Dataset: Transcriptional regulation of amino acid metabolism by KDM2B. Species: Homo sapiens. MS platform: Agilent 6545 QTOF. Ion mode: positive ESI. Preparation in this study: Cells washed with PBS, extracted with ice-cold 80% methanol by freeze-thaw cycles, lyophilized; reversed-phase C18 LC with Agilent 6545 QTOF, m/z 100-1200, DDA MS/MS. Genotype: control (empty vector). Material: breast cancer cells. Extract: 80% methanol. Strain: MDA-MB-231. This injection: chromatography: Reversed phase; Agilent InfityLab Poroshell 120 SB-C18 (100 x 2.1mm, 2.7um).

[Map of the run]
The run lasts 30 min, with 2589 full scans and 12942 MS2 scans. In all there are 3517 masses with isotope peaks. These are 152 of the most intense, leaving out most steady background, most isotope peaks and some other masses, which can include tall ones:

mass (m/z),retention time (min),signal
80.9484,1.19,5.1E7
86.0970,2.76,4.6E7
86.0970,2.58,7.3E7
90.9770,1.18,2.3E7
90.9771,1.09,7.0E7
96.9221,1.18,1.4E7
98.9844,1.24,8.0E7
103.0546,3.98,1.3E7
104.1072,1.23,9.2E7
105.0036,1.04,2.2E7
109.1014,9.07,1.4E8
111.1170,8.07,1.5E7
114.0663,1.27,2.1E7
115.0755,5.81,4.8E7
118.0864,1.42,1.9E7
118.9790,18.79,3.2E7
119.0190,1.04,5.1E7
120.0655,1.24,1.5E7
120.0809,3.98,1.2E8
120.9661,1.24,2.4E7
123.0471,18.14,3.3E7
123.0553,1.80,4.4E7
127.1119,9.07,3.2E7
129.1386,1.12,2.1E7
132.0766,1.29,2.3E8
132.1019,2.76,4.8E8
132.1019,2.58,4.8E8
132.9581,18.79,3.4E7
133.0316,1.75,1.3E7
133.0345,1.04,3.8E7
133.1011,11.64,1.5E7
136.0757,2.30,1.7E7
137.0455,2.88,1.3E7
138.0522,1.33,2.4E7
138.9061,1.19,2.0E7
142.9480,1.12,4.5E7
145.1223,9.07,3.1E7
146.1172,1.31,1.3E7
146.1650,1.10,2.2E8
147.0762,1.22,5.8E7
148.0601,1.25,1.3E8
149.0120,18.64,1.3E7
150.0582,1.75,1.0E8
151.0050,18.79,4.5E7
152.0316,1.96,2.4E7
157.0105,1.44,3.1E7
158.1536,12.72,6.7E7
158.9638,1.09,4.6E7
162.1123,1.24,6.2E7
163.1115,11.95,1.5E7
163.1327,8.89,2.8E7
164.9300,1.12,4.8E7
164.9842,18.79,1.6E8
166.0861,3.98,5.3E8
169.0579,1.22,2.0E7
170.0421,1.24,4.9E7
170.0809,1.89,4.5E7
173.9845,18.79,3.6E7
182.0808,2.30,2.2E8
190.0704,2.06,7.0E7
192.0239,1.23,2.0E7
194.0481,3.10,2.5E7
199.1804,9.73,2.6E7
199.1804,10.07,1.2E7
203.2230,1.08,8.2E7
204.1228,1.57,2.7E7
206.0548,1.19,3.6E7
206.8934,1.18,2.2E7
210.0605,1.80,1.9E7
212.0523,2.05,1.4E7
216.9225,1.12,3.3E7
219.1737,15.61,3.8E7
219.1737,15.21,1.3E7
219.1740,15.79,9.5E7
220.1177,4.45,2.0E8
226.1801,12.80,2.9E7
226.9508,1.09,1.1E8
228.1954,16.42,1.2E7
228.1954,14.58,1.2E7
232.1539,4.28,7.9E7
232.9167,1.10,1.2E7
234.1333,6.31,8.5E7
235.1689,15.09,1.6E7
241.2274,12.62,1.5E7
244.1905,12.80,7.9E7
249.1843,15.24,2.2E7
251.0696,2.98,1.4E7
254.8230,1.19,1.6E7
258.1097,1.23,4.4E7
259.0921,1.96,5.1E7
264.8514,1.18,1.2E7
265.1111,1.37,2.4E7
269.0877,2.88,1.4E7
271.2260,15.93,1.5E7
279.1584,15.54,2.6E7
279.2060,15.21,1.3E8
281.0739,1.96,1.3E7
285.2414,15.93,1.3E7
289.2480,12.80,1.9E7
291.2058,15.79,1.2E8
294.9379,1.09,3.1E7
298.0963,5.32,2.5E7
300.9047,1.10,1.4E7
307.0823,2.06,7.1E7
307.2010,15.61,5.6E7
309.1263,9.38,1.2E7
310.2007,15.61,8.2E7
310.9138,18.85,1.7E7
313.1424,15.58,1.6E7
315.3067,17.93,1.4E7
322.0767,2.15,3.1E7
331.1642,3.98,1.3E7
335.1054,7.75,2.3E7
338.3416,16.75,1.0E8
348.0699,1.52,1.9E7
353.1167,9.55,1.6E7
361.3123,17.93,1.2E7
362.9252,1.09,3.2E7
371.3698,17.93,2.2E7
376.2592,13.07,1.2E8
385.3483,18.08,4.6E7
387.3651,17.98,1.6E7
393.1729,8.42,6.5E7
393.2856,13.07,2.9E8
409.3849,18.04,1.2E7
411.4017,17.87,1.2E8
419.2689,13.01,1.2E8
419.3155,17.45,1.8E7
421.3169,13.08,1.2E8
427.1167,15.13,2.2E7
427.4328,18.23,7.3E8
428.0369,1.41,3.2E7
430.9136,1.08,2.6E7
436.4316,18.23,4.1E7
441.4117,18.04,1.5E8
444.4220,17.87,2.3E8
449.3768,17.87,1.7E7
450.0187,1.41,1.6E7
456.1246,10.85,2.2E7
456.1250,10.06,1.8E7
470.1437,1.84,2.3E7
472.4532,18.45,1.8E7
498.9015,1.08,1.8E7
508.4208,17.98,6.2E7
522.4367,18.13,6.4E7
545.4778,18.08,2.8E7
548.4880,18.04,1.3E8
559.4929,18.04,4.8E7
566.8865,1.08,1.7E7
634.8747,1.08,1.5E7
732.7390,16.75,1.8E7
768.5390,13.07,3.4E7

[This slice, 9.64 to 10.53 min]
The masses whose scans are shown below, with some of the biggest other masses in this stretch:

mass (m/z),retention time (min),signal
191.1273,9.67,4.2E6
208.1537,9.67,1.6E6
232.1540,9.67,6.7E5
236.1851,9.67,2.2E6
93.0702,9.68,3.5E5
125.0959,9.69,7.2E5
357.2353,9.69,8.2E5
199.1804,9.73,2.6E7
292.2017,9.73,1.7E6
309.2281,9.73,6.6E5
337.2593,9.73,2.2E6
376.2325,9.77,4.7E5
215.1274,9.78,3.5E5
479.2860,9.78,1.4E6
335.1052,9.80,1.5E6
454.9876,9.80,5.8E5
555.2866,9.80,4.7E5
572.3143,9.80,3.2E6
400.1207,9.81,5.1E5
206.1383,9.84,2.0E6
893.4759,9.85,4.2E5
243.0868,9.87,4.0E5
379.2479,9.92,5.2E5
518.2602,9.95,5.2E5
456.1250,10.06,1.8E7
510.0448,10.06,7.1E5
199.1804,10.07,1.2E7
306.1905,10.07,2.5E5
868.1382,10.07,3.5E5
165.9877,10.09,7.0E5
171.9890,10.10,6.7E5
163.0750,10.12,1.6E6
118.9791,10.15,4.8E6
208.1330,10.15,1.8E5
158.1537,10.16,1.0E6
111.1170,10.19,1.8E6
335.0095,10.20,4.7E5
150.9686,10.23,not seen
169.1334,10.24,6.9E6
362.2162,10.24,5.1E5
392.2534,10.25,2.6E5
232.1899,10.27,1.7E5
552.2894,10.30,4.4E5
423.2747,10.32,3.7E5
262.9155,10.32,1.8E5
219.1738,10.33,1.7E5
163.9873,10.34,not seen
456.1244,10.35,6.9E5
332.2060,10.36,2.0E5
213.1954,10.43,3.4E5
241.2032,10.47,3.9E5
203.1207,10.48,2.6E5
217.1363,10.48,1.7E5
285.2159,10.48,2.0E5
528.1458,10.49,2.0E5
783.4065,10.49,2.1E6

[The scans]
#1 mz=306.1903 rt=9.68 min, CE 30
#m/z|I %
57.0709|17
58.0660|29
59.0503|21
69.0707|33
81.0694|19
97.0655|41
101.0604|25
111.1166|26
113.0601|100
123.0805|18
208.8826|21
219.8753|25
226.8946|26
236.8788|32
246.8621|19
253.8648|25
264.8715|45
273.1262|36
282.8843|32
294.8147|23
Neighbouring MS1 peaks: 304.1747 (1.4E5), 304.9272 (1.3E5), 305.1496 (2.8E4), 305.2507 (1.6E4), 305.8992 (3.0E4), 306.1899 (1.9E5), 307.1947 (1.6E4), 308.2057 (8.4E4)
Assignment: Best ion formula, uncertain: C14H28NO6+. A better scan would help confirm this. Estimated probability 0.81.
Annotated peaks: 123.0805: C8H11O+; 113.0601: C6H9O2+; 111.1166: C8H15+; 101.0604: C5H9O2+; 97.0655: C6H9O+; 81.0694: C6H9+; 69.0707: C5H9+; 59.0503: C3H7O+; 57.0709: C4H9+

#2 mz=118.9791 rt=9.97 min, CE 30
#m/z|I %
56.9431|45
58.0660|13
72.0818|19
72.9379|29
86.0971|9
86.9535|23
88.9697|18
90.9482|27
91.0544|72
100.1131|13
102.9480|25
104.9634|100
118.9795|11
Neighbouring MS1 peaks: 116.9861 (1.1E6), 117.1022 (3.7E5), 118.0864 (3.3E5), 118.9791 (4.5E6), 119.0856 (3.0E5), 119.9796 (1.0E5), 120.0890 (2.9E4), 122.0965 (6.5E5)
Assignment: Likely inorganic or metal-containing ion. A better scan would help confirm this. Estimated probability 0.78.

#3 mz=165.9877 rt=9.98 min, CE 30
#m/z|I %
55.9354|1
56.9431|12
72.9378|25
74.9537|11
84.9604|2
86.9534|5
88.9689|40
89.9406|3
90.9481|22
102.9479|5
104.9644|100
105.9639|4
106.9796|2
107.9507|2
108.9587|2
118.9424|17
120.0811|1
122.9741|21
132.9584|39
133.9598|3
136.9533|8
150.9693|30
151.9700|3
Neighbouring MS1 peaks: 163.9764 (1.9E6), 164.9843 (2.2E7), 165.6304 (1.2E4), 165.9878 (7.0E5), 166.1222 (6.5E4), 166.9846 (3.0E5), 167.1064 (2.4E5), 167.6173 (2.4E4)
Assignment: Likely inorganic or metal-containing ion. Estimated probability 0.80.

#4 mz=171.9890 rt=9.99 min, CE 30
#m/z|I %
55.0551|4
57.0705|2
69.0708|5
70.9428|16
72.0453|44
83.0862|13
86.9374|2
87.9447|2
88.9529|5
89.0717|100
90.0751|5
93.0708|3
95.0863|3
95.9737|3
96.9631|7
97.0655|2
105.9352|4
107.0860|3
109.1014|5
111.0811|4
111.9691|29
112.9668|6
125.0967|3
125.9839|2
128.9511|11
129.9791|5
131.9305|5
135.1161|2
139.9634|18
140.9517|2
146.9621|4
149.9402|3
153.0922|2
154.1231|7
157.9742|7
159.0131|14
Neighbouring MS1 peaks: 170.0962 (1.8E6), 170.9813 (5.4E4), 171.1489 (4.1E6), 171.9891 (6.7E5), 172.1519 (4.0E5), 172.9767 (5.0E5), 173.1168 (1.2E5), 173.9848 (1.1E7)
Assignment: Precursor loses CH4O to 139.9634, C2H4O2 to 111.9691.

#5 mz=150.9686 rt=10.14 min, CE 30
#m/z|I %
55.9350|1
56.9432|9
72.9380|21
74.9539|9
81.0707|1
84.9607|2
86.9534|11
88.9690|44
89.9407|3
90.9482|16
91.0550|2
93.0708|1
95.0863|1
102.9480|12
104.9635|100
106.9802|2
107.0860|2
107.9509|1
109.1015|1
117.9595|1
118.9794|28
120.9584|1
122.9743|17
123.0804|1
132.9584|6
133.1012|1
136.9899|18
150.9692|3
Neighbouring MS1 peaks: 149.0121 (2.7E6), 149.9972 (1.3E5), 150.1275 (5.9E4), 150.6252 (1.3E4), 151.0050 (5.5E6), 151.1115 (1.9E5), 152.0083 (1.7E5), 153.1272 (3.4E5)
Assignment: Likely inorganic or metal-containing ion. Estimated probability 0.80.

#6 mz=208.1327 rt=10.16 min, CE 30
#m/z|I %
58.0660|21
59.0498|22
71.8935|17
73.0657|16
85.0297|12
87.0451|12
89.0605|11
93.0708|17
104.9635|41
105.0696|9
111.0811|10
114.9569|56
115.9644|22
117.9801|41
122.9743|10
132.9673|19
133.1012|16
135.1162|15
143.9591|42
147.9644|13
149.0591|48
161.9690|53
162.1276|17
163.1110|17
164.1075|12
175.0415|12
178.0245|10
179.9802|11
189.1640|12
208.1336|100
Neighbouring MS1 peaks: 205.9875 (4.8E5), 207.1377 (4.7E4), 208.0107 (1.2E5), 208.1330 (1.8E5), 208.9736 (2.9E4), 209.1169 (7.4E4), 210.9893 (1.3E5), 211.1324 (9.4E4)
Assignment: Best ion formula, uncertain: C12H18NO2+.

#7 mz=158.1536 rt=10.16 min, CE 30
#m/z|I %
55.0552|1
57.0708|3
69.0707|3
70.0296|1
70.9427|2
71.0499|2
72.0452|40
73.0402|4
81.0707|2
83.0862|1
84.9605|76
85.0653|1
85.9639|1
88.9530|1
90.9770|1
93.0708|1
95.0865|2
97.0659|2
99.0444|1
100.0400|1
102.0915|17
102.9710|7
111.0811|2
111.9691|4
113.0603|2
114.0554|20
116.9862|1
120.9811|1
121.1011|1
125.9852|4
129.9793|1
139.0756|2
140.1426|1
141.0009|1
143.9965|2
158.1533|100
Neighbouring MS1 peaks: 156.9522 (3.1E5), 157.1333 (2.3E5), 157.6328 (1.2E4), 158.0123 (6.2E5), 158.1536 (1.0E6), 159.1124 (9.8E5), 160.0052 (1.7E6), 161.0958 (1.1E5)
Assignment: Ion C9H20NO+, likely [M+H]+ of C9H19NO; structure open.

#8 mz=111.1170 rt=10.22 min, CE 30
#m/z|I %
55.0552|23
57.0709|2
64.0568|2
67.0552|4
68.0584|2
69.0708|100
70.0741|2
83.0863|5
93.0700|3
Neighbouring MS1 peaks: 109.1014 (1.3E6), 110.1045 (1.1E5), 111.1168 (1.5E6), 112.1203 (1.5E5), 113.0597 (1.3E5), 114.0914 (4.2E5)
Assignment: Composition C8H15+; not identified further. Estimated probability 1.00.
Annotated peaks: 83.0863: C6H11+ loss of C2H4; 69.0708: C5H9+ loss of C3H6; 55.0552: C4H7+ loss of C4H8

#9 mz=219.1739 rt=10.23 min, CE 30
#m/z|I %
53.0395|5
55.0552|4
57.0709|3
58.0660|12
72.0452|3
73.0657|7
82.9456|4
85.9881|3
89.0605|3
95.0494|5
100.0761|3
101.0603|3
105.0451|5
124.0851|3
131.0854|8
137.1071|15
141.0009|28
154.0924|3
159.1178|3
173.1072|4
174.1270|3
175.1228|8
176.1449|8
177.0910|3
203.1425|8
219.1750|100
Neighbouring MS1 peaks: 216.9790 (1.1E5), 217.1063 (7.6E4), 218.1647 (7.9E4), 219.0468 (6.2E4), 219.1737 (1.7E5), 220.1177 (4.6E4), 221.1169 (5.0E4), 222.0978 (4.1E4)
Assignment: Best ion formula, uncertain: C15H23O+.

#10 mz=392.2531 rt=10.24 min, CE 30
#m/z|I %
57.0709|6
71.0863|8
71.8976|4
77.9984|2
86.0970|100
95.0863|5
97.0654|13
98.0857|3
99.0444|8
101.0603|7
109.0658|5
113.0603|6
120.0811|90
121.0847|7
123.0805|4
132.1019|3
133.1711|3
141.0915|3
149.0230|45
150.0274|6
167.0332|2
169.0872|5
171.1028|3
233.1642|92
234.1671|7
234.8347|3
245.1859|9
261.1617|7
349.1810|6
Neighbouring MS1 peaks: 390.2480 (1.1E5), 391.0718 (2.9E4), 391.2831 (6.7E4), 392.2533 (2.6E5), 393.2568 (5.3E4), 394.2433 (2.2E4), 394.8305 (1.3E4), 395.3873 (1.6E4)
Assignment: Ion C21H34N3O4+, likely [M+H]+ of C21H33N3O4; structure open. Estimated probability 0.97. Class: Polypeptides.
Candidates for C21H33N3O4 [M+H]+, with the chance of each: 4% Phe-Leu-Ile, CCC(C)C(NC(=O)C(CC(C)C)NC(=O)C(N)Cc1ccccc1)C(=O)O; 4% Phe-Ile-Leu, CCC(C)C(NC(=O)C(N)Cc1ccccc1)C(=O)NC(CC(C)C)C(=O)O; 4% Ile-Phe-Ile, CCC(C)C(N)C(=O)NC(Cc1ccccc1)C(=O)NC(C(=O)O)C(C)CC; 4% Leu-Phe-Leu, CC(C)CC(N)C(=O)NC(Cc1ccccc1)C(=O)NC(CC(C)C)C(=O)O; 84% other
Annotated peaks: 261.1617: C15H21N2O2+; 169.0872: C9H13O3+; 149.0230: C8H5O3+; 120.0811: C8H10N+; 113.0603: C6H9O2+; 109.0658: C7H9O+; 101.0603: C5H9O2+; 99.0444: C5H7O2+; 97.0654: C6H9O+; 95.0863: C7H11+; 86.0970: C5H12N+; 71.0863: C5H11+; 57.0709: C4H9+

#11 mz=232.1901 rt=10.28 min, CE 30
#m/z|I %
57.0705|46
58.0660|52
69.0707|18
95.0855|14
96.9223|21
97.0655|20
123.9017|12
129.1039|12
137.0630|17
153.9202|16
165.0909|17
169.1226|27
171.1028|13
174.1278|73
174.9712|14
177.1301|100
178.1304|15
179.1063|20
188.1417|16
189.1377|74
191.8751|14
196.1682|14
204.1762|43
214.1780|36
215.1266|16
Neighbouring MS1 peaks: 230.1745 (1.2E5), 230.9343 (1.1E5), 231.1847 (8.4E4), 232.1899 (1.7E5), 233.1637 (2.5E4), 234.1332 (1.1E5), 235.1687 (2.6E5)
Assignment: Fragments with one fitting formula: 57.0705 C4H9+.

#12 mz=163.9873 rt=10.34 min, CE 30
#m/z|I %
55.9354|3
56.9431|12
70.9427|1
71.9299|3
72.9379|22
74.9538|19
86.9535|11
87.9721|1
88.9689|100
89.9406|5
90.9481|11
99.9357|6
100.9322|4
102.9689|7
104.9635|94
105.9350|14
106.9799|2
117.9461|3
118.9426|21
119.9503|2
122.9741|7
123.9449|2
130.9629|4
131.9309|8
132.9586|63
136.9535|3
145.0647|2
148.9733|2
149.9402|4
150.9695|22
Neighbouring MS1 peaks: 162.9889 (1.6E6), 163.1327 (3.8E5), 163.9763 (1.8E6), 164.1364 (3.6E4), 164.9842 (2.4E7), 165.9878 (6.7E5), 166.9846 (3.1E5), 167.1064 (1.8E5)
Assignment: Likely inorganic or metal-containing ion. Estimated probability 0.80.

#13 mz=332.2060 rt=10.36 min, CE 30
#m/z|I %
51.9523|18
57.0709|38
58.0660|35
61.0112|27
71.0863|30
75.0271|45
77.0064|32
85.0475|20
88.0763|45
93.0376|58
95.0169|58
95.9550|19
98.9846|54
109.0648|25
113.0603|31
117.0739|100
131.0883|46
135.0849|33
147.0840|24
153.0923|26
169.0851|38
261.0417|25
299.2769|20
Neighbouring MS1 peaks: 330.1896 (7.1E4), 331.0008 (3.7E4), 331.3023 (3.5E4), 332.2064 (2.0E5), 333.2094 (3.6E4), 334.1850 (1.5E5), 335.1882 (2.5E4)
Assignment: Fragments with one fitting formula: 113.0603 C6H9O2+, 109.0648 C7H9O+, 88.0763 C4H10NO+, 71.0863 C5H11+.

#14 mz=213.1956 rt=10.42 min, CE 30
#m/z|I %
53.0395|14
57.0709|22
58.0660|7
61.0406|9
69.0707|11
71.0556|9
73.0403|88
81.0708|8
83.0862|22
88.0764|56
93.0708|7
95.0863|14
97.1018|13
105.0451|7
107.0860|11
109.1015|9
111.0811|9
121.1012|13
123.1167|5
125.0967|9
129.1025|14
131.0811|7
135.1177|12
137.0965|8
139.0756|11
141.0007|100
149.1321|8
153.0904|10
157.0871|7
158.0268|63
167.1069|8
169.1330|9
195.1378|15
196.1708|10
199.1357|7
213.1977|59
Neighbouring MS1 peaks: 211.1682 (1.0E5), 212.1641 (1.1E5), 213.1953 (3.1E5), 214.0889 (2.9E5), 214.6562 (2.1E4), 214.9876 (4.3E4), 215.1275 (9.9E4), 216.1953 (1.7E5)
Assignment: Ion C12H25N2O+, likely [M+H]+ of C12H24N2O; structure open. Estimated probability 0.79.
Candidates for C12H24N2O [M+H]+, with the chance of each: 11% CCCCCCCCC=CCNC(N)=O (in silico); 3% 5-nonyl-4,5-dihydro-1,3-oxazol-2-amine, CCCCCCCCCC1CN=C(N)O1; 86% other
Annotated peaks: 213.1977: C12H25N2O+ (precursor); 196.1708: C12H22NO+ loss of NH3; 149.1321: C11H17+; 135.1177: C10H15+; 129.1025: C6H13N2O+ loss of C6H12; 125.0967: C8H13O+ loss of C4H12N2; 123.1167: C9H15+ loss of C3H10N2O; 121.1012: C9H13+; 111.0811: C7H11O+; 109.1015: C8H13+; 107.0860: C8H11+; 97.1018: C7H13+; 95.0863: C7H11+; 93.0708: C7H9+; 88.0764: C4H10NO+; 83.0862: C6H11+; 81.0708: C6H9+; 73.0403: C2H5N2O+; 69.0707: C5H9+; 58.0660: C3H8N+; 57.0709: C4H9+; 53.0395: C4H5+

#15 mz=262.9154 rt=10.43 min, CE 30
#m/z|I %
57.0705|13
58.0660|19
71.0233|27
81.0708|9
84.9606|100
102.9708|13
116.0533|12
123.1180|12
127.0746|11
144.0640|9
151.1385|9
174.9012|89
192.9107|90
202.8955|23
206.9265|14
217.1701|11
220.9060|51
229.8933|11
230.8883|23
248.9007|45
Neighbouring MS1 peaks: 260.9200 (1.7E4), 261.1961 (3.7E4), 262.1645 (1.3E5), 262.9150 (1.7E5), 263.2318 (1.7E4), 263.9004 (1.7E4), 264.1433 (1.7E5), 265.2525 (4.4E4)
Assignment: Likely inorganic or metal-containing ion. Estimated probability 0.80.

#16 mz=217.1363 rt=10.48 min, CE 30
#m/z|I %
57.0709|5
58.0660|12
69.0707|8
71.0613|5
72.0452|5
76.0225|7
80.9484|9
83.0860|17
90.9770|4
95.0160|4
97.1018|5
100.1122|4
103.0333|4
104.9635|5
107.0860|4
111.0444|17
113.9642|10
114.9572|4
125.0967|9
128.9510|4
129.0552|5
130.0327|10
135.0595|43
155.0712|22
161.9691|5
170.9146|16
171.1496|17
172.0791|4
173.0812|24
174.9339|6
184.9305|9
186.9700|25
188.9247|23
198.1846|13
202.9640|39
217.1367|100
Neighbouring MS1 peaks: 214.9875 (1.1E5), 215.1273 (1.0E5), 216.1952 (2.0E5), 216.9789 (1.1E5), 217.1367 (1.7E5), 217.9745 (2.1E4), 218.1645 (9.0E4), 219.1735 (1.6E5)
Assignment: Precursor loses C2H7N to 172.0791. Fragments with one fitting formula: 171.1496 C9H19N2O+, 125.0967 C8H13O+, 100.1122 C6H14N+, 97.1018 C7H13+, 83.0860 C6H11+.

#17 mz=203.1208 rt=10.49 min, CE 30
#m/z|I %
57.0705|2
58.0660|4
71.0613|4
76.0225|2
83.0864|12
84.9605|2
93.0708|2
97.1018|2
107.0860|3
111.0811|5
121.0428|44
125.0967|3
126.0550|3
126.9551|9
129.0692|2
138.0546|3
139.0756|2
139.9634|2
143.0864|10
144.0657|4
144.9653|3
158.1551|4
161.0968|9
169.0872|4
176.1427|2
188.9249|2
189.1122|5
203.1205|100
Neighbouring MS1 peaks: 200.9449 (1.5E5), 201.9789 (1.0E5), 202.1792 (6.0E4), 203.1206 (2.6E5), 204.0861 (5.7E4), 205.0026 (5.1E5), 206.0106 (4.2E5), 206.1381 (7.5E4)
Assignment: Fragments with one fitting formula: 125.0967 C8H13O+, 111.0811 C7H11O+, 97.1018 C7H13+, 83.0864 C6H11+.

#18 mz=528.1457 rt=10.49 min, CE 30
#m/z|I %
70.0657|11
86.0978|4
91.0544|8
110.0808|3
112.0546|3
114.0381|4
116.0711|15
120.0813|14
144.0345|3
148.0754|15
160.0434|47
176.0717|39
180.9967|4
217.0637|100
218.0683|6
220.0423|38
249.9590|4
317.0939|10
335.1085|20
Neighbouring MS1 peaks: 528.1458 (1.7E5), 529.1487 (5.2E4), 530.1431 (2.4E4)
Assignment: Fragments with one fitting formula: 120.0813 C8H10N+, 116.0711 C5H10NO2+, 91.0544 C7H7+, 70.0657 C4H8N+.

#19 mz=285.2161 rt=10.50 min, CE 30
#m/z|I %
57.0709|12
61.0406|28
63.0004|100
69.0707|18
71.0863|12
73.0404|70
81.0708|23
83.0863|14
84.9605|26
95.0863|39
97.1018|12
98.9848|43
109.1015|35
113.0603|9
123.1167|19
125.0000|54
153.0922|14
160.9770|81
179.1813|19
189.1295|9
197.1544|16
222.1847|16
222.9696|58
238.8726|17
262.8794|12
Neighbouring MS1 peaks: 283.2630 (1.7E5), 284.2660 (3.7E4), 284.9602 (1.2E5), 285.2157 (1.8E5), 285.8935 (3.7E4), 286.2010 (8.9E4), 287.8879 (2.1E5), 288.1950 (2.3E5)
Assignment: Fragments with one fitting formula: 113.0603 C6H9O2+, 109.1015 C8H13+, 97.1018 C7H13+, 95.0863 C7H11+, 83.0863 C6H11+, 73.0404 C2H5N2O+, 71.0863 C5H11+.

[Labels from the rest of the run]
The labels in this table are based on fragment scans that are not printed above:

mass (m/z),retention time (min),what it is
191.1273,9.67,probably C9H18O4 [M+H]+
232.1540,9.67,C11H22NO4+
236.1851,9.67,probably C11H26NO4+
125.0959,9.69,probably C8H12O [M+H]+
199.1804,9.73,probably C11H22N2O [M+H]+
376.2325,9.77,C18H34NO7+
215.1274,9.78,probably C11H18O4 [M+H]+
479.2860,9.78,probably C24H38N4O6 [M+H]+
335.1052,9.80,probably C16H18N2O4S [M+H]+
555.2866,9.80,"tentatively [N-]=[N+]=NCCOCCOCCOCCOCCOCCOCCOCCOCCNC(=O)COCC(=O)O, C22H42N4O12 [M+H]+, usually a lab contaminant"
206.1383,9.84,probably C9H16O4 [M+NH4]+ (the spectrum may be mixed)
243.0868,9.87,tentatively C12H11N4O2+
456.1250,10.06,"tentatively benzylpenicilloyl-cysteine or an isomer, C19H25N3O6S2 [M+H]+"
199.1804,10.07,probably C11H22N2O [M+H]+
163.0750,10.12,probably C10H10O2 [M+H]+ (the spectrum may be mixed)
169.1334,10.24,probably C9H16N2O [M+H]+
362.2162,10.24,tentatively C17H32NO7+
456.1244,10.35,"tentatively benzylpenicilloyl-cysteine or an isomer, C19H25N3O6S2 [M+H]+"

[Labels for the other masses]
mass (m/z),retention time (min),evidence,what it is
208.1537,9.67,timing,probably [M+NH4]+ of the molecule that gives 191.1273 (C9H18O4)
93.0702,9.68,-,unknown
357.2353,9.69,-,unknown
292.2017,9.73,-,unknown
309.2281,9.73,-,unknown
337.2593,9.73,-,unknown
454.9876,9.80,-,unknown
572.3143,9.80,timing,"probably [M+NH4]+ of the molecule that gives 555.2866 (C22H42N4O12), usually a lab contaminant"
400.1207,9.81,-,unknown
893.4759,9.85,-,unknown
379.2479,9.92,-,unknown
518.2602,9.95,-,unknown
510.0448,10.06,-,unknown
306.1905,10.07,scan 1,tentatively C14H28NO6+
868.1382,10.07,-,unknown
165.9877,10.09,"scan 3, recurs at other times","probably an inorganic or metal-containing ion (perhaps background, or a peak's tail)"
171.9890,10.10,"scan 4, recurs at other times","unknown (perhaps background, or a peak's tail)"
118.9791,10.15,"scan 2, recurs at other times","probably an inorganic or metal-containing ion (perhaps background, or a peak's tail)"
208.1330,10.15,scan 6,tentatively C12H18NO2+
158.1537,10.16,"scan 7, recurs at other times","probably C9H19NO [M+H]+ (perhaps background, or a peak's tail)"
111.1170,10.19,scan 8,C8H15+
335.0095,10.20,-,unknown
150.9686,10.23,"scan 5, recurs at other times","probably an inorganic or metal-containing ion (not in the survey scan, so doubtful) (perhaps background, or a peak's tail)"
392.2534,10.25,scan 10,probably C21H33N3O4 [M+H]+
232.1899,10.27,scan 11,unknown
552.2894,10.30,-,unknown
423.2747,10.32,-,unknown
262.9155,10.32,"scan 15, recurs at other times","probably an inorganic or metal-containing ion (perhaps background, or a peak's tail)"
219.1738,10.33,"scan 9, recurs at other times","tentatively C15H23O+ (perhaps background, or a peak's tail)"
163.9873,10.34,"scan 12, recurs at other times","probably an inorganic or metal-containing ion (not in the survey scan, so doubtful) (perhaps background, or a peak's tail)"
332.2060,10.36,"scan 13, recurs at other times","unknown (perhaps background, or a peak's tail)"
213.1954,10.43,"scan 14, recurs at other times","probably C12H24N2O [M+H]+ (perhaps background, or a peak's tail)"
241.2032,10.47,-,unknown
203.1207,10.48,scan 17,unknown
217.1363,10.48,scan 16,unknown
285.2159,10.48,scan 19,unknown
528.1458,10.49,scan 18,unknown
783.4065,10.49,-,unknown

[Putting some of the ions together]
- At 9.67 min, 2 masses probably come from one molecule, C9H18O4: 191.1273 [M+H]+ and 208.1537 [M+NH4]+.
- At 9.80 min, 2 masses probably come from one molecule, tentatively [N-]=[N+]=NCCOCCOCCOCCOCCOCCOCCOCCOCCNC(=O)COCC(=O)O (C22H42N4O12), usually a lab contaminant: 555.2866 [M+H]+ and 572.3143 [M+NH4]+.